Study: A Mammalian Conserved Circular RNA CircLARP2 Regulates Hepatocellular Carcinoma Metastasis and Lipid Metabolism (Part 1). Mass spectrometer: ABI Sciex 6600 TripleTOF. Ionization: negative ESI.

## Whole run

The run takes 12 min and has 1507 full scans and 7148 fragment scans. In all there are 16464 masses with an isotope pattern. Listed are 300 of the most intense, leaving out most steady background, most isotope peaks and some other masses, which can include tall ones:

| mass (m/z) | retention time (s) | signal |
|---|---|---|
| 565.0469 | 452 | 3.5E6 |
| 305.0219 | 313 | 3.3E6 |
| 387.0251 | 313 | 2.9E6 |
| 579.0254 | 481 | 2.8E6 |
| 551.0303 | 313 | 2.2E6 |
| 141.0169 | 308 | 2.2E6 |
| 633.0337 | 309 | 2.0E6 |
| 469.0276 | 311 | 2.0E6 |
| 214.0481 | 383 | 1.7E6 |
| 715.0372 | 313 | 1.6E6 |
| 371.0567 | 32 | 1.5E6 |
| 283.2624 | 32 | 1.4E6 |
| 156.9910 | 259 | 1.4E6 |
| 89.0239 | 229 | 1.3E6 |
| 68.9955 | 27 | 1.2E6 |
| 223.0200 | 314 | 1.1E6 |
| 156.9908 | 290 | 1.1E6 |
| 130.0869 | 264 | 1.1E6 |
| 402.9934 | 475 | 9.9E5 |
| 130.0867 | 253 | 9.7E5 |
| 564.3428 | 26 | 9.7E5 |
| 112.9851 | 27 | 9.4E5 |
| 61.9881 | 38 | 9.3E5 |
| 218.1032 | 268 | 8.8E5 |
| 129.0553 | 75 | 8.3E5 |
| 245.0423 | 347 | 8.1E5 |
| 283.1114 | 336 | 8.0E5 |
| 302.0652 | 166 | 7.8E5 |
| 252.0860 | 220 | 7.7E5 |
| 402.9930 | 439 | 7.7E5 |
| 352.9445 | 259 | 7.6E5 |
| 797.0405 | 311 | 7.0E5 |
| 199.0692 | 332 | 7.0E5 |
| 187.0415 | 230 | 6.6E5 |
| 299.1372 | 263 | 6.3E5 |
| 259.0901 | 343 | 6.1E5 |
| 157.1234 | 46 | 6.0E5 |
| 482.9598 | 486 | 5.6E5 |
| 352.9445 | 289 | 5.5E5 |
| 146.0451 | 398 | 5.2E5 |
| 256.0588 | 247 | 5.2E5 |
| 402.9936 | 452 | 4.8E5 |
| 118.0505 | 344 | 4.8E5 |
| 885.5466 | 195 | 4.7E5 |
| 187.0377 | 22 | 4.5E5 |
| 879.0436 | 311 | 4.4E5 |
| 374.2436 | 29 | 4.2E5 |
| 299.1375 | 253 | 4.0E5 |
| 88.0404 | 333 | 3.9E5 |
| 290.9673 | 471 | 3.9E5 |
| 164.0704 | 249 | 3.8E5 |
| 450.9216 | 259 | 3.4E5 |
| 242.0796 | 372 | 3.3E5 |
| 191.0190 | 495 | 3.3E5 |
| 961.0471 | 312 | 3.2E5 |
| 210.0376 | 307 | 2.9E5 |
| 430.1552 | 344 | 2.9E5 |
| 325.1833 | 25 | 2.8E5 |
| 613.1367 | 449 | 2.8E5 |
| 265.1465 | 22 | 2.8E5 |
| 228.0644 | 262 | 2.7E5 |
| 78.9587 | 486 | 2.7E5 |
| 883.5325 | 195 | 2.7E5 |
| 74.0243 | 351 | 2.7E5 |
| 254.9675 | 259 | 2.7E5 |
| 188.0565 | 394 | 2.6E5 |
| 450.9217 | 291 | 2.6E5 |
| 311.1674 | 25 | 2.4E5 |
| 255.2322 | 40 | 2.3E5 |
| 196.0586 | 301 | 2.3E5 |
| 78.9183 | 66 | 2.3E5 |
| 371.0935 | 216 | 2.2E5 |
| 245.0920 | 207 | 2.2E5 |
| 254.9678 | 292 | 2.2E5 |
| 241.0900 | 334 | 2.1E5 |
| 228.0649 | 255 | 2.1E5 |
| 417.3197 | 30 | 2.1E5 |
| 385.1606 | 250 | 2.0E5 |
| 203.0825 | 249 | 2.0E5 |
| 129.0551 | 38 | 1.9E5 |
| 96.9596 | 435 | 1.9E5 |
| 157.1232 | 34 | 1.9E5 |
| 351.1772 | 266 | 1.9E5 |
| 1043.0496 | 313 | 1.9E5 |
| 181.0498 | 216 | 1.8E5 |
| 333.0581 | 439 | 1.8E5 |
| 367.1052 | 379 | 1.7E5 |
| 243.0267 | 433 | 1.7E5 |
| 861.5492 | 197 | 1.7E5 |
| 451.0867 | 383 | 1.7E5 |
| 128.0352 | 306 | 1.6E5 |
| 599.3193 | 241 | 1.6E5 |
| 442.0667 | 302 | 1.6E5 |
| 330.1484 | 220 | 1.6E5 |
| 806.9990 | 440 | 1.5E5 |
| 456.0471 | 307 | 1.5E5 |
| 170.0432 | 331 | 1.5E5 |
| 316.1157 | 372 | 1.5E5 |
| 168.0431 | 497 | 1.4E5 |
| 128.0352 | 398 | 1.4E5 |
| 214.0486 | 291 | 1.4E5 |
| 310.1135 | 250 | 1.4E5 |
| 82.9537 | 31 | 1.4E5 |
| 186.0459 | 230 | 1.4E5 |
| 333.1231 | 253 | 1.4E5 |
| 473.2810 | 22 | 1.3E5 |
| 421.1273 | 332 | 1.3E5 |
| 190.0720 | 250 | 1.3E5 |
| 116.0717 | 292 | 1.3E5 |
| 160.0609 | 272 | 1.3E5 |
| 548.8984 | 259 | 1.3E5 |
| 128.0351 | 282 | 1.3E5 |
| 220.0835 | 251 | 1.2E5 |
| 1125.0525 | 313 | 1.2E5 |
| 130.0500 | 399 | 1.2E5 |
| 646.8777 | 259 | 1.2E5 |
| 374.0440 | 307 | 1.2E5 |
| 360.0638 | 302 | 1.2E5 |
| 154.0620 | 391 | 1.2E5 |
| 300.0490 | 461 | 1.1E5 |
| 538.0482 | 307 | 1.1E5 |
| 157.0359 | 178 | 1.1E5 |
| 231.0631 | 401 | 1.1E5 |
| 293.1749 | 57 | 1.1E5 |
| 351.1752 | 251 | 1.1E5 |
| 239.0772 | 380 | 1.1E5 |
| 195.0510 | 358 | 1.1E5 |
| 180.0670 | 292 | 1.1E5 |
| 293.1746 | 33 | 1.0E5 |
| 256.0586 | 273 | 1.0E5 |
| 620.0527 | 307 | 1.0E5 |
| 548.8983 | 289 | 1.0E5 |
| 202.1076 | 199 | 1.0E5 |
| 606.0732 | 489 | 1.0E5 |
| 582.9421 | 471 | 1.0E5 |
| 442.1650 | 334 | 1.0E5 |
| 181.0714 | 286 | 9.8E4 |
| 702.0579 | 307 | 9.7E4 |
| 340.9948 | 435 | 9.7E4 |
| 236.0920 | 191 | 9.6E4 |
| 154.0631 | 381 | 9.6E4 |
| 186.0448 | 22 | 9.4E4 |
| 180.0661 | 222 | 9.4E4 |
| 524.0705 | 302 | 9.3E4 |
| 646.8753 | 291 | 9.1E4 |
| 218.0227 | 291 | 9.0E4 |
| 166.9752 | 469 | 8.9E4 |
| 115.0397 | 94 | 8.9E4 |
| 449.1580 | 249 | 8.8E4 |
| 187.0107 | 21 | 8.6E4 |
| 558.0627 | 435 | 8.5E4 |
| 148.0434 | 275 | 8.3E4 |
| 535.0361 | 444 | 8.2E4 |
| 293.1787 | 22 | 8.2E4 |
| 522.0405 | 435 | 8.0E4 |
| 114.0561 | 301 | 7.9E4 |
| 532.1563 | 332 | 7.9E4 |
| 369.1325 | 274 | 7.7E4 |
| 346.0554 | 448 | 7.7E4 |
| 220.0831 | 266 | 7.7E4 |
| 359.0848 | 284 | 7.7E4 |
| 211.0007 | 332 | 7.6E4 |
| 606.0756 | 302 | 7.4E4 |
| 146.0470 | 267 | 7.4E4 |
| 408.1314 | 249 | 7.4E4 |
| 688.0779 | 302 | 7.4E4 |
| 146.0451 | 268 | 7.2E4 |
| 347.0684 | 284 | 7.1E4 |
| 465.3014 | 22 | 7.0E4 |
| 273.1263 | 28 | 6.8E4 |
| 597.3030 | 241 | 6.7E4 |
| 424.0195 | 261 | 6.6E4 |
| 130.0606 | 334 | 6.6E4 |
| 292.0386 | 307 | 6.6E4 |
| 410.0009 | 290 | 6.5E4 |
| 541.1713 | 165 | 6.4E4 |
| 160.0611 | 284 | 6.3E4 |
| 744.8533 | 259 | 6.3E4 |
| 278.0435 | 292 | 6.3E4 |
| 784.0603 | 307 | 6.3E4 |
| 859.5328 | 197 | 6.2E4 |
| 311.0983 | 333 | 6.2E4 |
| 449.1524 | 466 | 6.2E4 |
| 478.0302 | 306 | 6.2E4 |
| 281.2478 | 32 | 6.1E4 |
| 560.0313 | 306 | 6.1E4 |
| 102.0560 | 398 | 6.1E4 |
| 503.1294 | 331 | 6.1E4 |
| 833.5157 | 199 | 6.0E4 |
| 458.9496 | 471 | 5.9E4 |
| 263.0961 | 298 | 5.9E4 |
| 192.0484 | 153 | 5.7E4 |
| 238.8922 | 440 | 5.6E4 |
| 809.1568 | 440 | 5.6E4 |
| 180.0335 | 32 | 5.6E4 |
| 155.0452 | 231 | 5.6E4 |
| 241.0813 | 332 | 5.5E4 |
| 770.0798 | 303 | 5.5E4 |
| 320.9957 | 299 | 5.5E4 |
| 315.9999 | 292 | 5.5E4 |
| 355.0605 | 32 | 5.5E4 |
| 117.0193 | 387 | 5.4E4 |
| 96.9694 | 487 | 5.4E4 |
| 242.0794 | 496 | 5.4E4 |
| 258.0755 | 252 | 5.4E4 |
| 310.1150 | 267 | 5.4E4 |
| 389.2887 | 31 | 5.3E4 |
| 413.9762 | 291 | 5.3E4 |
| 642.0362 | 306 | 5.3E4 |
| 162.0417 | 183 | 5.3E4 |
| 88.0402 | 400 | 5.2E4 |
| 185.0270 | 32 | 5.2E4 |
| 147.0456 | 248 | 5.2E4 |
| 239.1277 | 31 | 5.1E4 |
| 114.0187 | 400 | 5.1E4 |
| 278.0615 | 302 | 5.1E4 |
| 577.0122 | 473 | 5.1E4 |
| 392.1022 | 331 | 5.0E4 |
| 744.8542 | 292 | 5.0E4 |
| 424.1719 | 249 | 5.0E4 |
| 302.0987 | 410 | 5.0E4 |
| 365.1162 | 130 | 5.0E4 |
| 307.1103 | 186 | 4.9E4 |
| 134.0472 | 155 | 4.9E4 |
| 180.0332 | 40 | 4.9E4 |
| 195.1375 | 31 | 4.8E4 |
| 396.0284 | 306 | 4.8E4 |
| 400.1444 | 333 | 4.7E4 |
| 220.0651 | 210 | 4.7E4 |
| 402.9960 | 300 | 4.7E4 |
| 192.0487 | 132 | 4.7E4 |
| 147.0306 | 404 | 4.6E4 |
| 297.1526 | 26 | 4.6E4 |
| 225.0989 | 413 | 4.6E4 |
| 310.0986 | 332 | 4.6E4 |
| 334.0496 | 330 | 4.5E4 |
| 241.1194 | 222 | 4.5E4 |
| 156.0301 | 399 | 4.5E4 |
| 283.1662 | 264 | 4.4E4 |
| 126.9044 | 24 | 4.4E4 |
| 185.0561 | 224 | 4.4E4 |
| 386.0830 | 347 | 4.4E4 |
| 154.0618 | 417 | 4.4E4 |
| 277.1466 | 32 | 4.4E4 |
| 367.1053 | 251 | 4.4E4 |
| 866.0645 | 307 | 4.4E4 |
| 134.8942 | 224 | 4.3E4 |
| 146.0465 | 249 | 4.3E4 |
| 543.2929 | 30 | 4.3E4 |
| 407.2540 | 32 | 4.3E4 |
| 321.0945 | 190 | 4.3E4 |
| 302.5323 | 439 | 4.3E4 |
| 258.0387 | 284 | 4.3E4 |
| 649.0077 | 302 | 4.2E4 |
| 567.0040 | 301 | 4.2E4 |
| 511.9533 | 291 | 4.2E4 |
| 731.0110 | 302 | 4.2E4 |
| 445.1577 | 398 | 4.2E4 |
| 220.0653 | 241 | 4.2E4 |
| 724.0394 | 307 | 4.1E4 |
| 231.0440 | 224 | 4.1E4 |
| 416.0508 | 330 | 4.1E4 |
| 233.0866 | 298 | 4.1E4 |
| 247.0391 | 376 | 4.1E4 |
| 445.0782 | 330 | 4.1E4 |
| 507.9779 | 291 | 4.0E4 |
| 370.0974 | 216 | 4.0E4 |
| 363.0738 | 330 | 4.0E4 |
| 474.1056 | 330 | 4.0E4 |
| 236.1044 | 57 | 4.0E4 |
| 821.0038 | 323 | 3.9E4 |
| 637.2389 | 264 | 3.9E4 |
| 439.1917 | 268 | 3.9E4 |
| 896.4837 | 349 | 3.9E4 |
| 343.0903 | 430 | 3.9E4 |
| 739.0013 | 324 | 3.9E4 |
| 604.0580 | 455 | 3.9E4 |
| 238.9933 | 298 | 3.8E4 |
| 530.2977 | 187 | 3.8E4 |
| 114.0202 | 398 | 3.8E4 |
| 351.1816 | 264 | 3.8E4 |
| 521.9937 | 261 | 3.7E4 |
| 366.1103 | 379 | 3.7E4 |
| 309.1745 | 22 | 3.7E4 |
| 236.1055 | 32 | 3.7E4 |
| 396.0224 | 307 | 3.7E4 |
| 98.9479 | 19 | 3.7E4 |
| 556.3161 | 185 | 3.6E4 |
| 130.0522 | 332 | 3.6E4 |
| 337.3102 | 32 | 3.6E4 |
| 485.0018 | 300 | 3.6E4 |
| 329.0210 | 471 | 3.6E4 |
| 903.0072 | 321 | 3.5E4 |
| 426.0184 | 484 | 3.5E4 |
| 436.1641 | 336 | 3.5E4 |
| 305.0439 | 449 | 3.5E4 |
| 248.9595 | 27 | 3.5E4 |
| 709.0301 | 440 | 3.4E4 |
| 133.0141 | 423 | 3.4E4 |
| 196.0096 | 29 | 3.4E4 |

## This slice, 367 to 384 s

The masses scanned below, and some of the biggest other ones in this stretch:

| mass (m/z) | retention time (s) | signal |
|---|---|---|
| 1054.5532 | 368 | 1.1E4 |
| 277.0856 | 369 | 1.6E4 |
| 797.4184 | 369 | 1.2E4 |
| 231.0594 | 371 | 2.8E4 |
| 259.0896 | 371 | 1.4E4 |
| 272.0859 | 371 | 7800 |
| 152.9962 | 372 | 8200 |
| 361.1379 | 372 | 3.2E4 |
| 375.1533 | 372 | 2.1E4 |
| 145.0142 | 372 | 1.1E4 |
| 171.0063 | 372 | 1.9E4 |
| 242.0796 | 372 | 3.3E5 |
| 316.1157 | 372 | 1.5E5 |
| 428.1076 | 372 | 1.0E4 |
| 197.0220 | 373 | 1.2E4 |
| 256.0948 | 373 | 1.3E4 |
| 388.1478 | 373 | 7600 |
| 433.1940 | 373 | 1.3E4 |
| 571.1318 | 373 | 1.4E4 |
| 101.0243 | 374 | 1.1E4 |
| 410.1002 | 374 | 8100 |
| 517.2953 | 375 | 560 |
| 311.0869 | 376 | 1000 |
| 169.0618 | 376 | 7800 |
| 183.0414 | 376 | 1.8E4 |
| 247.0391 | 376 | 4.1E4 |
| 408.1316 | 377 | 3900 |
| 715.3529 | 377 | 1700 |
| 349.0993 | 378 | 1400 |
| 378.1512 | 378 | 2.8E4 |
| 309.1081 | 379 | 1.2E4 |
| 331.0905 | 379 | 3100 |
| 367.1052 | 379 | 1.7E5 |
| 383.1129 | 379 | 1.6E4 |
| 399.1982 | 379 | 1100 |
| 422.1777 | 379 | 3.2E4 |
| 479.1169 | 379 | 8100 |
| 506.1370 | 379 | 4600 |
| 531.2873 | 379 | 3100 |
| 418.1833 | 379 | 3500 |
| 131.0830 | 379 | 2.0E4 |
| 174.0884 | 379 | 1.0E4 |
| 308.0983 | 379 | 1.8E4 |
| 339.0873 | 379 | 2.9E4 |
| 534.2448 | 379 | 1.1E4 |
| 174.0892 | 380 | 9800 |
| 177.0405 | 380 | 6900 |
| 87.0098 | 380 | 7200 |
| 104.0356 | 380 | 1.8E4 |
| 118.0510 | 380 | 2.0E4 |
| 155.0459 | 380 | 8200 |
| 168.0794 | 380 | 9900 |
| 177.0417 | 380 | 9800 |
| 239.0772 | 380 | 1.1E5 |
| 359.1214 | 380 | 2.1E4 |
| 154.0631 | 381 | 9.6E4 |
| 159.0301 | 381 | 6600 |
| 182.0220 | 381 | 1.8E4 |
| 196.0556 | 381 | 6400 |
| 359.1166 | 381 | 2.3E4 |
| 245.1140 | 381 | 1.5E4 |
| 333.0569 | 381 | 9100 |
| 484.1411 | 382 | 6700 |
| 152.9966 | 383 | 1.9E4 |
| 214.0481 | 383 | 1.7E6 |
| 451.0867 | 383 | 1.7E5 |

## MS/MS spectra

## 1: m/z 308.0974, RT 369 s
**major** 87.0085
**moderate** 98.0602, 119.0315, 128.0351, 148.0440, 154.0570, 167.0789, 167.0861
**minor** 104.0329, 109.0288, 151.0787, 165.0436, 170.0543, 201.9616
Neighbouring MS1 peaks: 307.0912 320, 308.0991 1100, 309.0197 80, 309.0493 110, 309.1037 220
The ion is C11H18NO9-. Class: Organooxygen compounds.
Fragment ions:
87.0085 = C3H3O3-
98.0602 = C5H8NO-
109.0288 = C6H5O2-
128.0351 = C5H6NO3-

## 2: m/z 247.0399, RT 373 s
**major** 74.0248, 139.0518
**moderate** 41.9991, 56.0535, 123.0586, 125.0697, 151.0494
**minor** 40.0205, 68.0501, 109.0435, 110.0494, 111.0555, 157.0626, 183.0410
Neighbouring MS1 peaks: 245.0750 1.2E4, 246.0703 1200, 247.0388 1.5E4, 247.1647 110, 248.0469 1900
Likely formula C8H12N2O5S ([M-H]-, ion C8H11N2O5S-). Class: Carboxylic acids and derivatives.
Fragment ions:
41.9991 = CNO-
68.0501 = C4H6N-
74.0248 = C2H4NO2-
139.0518 = C6H7N2O2-
183.0410 = C7H7N2O4-

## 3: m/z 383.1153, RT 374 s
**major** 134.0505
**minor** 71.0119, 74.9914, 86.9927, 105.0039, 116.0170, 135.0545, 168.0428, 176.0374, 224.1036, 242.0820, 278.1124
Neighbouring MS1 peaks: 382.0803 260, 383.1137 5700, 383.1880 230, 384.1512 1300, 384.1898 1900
C14H20N6O5S, [M-H]-: S-adenosylhomocysteine or an isomer (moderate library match). Nc1ncnc2c1ncn2C1OC(CSCCC(N)C(=O)O)C(O)C1O.
Fragment ions:
74.9914 = C2H3OS-
176.0374 = C6H10NO3S-

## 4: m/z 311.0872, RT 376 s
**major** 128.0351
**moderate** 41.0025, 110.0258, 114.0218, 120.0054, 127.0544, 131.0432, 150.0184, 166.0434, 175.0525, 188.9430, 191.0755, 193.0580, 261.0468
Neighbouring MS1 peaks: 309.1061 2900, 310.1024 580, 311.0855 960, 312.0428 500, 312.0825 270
Best ion formula, uncertain: C13H15N2O7-. This ion alone may not settle the call.
Fragment ions:
41.0025 = C2HO-
110.0258 = C5H4NO2-
127.0544 = C10H7-
128.0351 = C5H6NO3-
150.0184 = C7H4NO3-
175.0525 = C9H7N2O2-

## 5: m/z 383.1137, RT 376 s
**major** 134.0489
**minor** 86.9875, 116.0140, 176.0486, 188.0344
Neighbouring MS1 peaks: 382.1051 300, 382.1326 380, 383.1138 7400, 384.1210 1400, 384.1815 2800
Best structure, with high confidence: S-adenosylhomocysteine, Nc1ncnc2c1ncn2C1OC(CSCCC(N)C(=O)O)C(O)C1O (C14H20N6O5S, [M-H]-).
Chance of each structure for C14H20N6O5S [M-H]-:
S-adenosylhomocysteine, Nc1ncnc2c1ncn2C1OC(CSCCC(N)C(=O)O)C(O)C1O (95%)
none of these (5%)

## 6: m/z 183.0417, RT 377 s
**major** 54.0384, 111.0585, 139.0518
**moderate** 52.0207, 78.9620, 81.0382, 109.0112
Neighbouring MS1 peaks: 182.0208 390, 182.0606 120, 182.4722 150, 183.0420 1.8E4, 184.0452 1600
Best ion formula, uncertain: C7H7N2O4-. This scan alone may not settle the call. Some main peaks are unassigned, so the spectrum may be mixed.

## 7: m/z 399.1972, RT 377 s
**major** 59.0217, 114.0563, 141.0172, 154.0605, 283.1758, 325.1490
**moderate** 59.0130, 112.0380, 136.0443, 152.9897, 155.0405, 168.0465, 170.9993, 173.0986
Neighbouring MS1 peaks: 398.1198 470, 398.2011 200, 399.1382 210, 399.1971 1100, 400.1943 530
By mass alone: 114.0563 C5H8NO2-, 59.0130 C2H3O2-.

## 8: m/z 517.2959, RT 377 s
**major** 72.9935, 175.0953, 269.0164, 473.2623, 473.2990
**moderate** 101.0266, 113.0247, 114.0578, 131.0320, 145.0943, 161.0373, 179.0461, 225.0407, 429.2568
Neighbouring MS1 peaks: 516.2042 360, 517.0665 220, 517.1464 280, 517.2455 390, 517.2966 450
By mass alone: 113.0247 C5H5O3-, 72.9935 C2HO3-. Often a marker: 113.0247 (hexuronic acid or hexose fragment); isomers are possible. The spectrum may be mixed.

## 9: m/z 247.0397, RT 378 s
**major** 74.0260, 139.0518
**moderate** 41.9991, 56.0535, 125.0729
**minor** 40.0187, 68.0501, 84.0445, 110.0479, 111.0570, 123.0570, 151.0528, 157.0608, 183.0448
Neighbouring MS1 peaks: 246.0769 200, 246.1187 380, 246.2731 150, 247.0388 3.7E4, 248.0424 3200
Likely formula C8H12N2O5S ([M-H]-, ion C8H11N2O5S-). Class: Carboxylic acids and derivatives.
Fragment ions:
41.9991 = CNO-
68.0501 = C4H6N-
74.0260 = C2H4NO2-
125.0729 = C6H9N2O-
139.0518 = C6H7N2O2-
157.0608 = C6H9N2O3-

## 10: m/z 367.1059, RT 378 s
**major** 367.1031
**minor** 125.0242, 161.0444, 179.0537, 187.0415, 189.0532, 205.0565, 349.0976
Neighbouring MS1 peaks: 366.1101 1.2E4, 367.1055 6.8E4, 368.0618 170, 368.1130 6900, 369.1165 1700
The ion is C17H19O9-. This scan alone may not settle the call.

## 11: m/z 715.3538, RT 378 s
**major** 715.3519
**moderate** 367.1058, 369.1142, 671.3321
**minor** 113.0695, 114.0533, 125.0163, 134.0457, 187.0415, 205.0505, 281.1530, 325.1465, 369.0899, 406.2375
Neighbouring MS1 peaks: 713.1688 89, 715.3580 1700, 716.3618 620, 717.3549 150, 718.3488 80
Unassigned.

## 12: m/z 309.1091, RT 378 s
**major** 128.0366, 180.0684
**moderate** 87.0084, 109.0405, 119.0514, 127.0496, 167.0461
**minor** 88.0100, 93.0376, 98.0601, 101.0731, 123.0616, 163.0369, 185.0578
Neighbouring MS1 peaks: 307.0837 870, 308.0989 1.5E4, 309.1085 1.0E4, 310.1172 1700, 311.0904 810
Formula C14H18N2O6, ion [M-H]-. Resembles Glutamyltyrosine (NC(CCC(O)=NC(Cc1ccc(O)cc1)C(=O)O)C(=O)O) but not peak for peak; possibly an isomer.
Fragment ions:
101.0731 = C4H9N2O-
109.0405 = C5H5N2O-
119.0514 = C8H7O-
127.0496 = C5H7N2O2-
128.0366 = C5H6NO3-
163.0369 = C4H7N2O5-
167.0461 = C7H7N2O3-
185.0578 = C7H9N2O4-

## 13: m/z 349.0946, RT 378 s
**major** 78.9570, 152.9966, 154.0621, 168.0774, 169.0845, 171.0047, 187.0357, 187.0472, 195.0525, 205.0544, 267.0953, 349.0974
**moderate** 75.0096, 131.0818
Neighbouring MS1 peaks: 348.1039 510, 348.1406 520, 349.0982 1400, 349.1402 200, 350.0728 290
By mass alone: 75.0096 C2H3O3-.

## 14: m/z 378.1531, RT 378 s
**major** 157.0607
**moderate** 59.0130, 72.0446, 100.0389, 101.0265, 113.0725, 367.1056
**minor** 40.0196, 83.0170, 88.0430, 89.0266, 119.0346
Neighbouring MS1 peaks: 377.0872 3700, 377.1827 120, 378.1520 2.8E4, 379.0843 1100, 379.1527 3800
Best ion formula, uncertain: C14H24N3O9-.
Chance of each structure for C14H25N3O9 [M-H]-:
CC(=O)NC1C(OCC(N)C(=O)NC(C)C(=O)O)OC(CO)C(O)C1O (in silico) (9%)
CC(=O)NC1C(OCC(NC(=O)C(C)N)C(=O)O)OC(CO)C(O)C1O (in silico) (4%)
none of these (87%)
Fragment ions:
40.0196 = C2H2N-
59.0130 = C2H3O2-
72.0446 = C3H6NO-
100.0389 = C4H6NO2-
113.0725 = C5H9N2O-
119.0346 = C4H7O4-
157.0607 = C6H9N2O3-

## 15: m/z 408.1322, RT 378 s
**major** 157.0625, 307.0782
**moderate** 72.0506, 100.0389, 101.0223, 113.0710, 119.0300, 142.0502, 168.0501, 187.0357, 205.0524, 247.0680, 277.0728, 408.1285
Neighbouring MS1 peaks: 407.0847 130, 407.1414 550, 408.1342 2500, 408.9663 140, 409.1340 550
Precursor loses C8H13NO5 to 205.0524.

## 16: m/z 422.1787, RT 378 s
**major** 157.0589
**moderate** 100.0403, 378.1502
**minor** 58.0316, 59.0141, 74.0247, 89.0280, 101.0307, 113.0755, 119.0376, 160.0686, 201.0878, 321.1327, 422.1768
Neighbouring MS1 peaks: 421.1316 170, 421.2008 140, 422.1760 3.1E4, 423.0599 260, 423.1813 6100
Likely formula C16H29N3O10 ([M-H]-, ion C16H28N3O10-).

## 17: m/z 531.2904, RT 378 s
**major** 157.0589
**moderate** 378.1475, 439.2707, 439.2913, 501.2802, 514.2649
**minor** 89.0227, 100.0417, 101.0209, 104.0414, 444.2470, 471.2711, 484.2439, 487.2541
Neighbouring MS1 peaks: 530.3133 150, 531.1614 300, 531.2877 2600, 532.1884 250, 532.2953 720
Precursor loses NH3 to 514.2649, CH2O to 501.2802. By mass alone: 100.0417 C4H6NO2-, 89.0227 C3H5O3-.

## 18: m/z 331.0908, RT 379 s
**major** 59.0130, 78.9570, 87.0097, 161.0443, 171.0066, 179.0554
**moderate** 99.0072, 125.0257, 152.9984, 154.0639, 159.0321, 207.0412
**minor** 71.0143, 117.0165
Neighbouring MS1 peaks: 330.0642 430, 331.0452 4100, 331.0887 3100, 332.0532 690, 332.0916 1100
Comes out with scan 12, and together they fit one molecule, C14H18N2O6, as [M-H]- there and [M+Na-2H]- here. [M+Na-2H]- of C14H18N2O6; best candidate, uncertain: Glutamyltyrosine, NC(CCC(=O)NC(Cc1ccc(O)cc1)C(=O)O)C(=O)O. Class: Carboxylic acids and derivatives. This ion alone may not settle the call. The spectrum may be mixed.
Fragment ions:
59.0130 = C2H3O2-
71.0143 = C3H3O2-
87.0097 = C3H3O3-
117.0165 = C2H6NaO4-
125.0257 = C6H5O3-
154.0639 = C9H9NNa-
179.0554 = C6H11O6-

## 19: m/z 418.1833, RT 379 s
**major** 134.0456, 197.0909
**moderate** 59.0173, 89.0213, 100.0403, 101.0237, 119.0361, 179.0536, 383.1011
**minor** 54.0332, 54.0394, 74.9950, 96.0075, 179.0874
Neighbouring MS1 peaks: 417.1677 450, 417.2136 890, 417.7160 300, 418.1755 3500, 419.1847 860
Likely formula C17H29N3O9 ([M-H]-, ion C17H28N3O9-). This scan alone may not settle the call.
Chance of each structure for C17H29N3O9 [M-H]-:
CC(=O)NC1C(OC(C)C(N)C(=O)N2CCCC2C(=O)O)OC(CO)C(O)C1O (in silico) (8%)
CC(=O)NC1C(OC(C)C(NC(=O)C2CCCN2)C(=O)O)OC(CO)C(O)C1O (in silico) (5%)
none of these (87%)
Fragment ions:
54.0332 = C3H4N-
96.0075 = C4H2NO2-
100.0403 = C4H6NO2-
101.0237 = C4H5O3-
119.0361 = C4H7O4-
134.0456 = C4H8NO4-
179.0874 = C14H11-

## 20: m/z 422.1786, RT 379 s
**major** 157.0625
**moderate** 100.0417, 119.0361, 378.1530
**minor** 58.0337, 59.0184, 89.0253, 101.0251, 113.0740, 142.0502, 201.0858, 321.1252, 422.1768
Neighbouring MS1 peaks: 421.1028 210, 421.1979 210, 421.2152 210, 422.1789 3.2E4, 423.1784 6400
Likely formula C16H29N3O10 ([M-H]-, ion C16H28N3O10-).
Chance of each structure for C16H29N3O10 [M-H]-:
CC(=O)NC1C(OC(C)C(N)C(=O)NC(C(=O)O)C(C)O)OC(CO)C(O)C1O (in silico) (16%)
CC(=O)NC1C(OC(C)C(NC(=O)C(N)C(C)O)C(=O)O)OC(CO)C(O)C1O (in silico) (5%)
none of these (79%)
Fragment ions:
89.0253 = C3H5O3-
100.0417 = C4H6NO2-
101.0251 = C4H5O3-
119.0361 = C4H7O4-
157.0625 = C6H9N2O3-
201.0858 = C8H13N2O4-
378.1530 = C14H24N3O9-
422.1768 = precursor

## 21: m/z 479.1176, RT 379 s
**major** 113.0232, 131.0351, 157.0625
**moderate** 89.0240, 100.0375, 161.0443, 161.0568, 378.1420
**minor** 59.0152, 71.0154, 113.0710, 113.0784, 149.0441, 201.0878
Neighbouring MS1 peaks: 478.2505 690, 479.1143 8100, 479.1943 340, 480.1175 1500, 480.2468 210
Best ion formula, uncertain: C16H28ClO14-. This ion alone may not settle the call.
Fragment ions:
59.0152 = C2H3O2-
71.0154 = C3H3O2-
89.0240 = C3H5O3-
113.0232 = C5H5O3-
131.0351 = C5H7O4-
149.0441 = C5H9O5-
161.0443 = C6H9O5-

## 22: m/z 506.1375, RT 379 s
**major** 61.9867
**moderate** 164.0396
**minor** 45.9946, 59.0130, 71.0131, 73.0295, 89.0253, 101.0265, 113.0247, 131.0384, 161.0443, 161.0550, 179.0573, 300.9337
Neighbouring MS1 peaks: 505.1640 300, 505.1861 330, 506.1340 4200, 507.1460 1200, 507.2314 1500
By mass alone: 113.0247 C5H5O3-.

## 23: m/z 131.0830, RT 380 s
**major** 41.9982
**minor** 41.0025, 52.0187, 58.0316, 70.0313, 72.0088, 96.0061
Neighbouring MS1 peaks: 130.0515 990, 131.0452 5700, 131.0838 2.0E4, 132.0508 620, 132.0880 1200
Likely formula C5H12N2O2 ([M-H]-, ion C5H11N2O2-).
Chance of each structure for C5H12N2O2 [M-H]-:
Ornithine, NCCCC(N)C(=O)O (24%)
none of these (76%)
Fragment ions:
41.0025 = C2HO-
41.9982 = CNO-
52.0187 = C3H2N-
70.0313 = C3H4NO-
72.0088 = C2H2NO2-

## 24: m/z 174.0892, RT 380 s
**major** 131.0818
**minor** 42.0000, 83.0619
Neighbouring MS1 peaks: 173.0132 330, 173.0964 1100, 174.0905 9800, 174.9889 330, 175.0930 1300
[M-H]- of C6H13N3O3, probably Citrulline, NC(=O)NCCCC(N)C(=O)O. Class: Carboxylic acids and derivatives.
Chance of each structure for C6H13N3O3 [M-H]-:
Citrulline, NC(=O)NCCCC(N)C(=O)O (85%)
none of these (15%)
Fragment ions:
42.0000 = CNO- cyanate
131.0818 = C5H11N2O2-

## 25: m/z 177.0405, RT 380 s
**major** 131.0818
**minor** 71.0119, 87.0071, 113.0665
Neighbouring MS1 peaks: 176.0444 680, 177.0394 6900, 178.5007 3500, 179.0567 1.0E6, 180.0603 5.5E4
Best ion formula, uncertain: C6H9O6-. Some main peaks are unassigned, so the spectrum may be mixed.

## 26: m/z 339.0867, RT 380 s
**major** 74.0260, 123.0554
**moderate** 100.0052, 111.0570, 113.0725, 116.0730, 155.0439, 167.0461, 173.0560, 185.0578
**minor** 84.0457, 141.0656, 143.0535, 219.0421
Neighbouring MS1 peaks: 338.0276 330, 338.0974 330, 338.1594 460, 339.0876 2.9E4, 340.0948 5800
Candidate ion formulas, none certain: C11H19N2O8S- 0.23. By mass alone: 116.0730 C5H10NO2-, 113.0725 C5H9N2O-, 111.0570 C5H7N2O-, 100.0052 C3H2NO3-, 84.0457 C4H6NO-, 74.0260 C2H4NO2-. Often a marker: 74.0260 (glycinate); isomers are possible.

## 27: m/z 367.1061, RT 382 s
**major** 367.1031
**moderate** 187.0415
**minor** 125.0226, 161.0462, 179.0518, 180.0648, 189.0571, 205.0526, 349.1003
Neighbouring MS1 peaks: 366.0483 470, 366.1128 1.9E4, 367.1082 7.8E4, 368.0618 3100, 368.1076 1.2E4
Candidate ion formulas, none certain: C14H25O7P2- 0.47. Precursor loses C6H10O5 to 205.0526, C6H12O6 to 187.0415.

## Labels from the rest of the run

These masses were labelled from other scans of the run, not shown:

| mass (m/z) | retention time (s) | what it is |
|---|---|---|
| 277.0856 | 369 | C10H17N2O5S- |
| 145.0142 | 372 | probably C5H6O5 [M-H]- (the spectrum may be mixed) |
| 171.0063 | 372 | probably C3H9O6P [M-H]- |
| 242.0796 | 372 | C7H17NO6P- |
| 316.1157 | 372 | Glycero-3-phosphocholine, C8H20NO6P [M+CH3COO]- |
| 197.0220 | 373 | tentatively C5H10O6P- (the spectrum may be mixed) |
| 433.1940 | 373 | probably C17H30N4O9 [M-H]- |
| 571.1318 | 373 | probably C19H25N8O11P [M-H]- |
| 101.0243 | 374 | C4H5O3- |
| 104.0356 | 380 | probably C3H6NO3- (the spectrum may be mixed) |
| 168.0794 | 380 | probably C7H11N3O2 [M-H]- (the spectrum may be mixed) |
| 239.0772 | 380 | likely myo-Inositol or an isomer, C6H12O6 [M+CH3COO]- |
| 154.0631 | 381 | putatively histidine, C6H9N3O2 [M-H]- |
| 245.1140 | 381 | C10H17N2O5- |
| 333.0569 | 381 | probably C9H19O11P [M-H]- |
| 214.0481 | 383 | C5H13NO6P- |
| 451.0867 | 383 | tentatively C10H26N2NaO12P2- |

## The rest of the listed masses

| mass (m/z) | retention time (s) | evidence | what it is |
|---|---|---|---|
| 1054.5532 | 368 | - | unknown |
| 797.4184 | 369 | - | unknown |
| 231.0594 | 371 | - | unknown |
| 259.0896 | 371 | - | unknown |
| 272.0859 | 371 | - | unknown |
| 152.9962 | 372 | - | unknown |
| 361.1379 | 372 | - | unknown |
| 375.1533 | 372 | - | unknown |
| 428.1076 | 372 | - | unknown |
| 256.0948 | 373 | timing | probably [M-H]- of the molecule that gives 316.1157 (Glycero-3-phosphocholine) |
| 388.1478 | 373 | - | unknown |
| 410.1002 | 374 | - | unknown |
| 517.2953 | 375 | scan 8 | unknown |
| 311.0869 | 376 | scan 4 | tentatively C13H15N2O7- |
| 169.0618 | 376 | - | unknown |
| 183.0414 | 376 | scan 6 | tentatively C7H7N2O4- (the spectrum may be mixed) |
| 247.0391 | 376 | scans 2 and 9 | probably C8H12N2O5S [M-H]- |
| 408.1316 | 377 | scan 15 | unknown |
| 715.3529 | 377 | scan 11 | unknown |
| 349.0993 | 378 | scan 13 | unknown |
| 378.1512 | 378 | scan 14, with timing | C14H24N3O9-, probably an in-source fragment of the molecule that gives 422.1777 (C16H29N3O10) |
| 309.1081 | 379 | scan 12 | tentatively Glutamyltyrosine or an isomer, C14H18N2O6 [M-H]- |
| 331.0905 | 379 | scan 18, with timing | probably [M+Na-2H]- of the molecule that gives 309.1081 (tentatively Glutamyltyrosine or an isomer) |
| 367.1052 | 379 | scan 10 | probably C17H19O9- |
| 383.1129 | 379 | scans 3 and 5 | S-adenosylhomocysteine, C14H20N6O5S [M-H]- |
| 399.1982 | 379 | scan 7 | unknown |
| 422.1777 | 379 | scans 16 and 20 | probably C16H29N3O10 [M-H]- |
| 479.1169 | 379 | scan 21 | tentatively C16H28ClO14- |
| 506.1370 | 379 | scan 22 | unknown |
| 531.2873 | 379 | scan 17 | unknown |
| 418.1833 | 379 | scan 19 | probably C17H29N3O9 [M-H]- |
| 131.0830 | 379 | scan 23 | probably C5H12N2O2 [M-H]- |
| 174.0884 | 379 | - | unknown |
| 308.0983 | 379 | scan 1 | C11H18NO9- |
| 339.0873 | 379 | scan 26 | unknown |
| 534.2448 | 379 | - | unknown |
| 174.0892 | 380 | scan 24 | likely Citrulline, C6H13N3O3 [M-H]- |
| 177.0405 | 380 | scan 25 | tentatively C6H9O6- (the spectrum may be mixed) |
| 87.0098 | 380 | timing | probably an in-source fragment of the molecule that gives 309.1081 (tentatively Glutamyltyrosine or an isomer) |
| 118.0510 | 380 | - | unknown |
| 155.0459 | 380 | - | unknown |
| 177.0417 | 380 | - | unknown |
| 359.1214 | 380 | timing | probably [2M-H]- of the molecule that gives 239.0772 (likely myo-Inositol or an isomer) |
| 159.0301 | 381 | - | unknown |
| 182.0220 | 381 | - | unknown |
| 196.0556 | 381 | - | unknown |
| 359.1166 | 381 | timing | probably [2M-H]- of the molecule that gives 239.0772 (likely myo-Inositol or an isomer) |
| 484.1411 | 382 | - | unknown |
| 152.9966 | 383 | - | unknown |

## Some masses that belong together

- At 372 s, 2 masses probably come from one molecule, Glycero-3-phosphocholine (C8H20NO6P): 316.1157 [M+CH3COO]- and 256.0948 [M-H]-.
- At 379 s, 3 masses probably come from one molecule, tentatively Glutamyltyrosine or an isomer (C14H18N2O6): 309.1081 [M-H]-, 331.0905 [M+Na-2H]- and 87.0098 fragment.
- At 379 s, 2 masses probably come from one molecule, C16H29N3O10: 422.1777 [M-H]- and 378.1512 fragment.
- At 380 s, 3 masses probably come from one molecule, likely myo-Inositol or an isomer (C6H12O6): 239.0772 [M+CH3COO]-, 359.1166 [2M-H]- and 359.1214 [2M-H]-.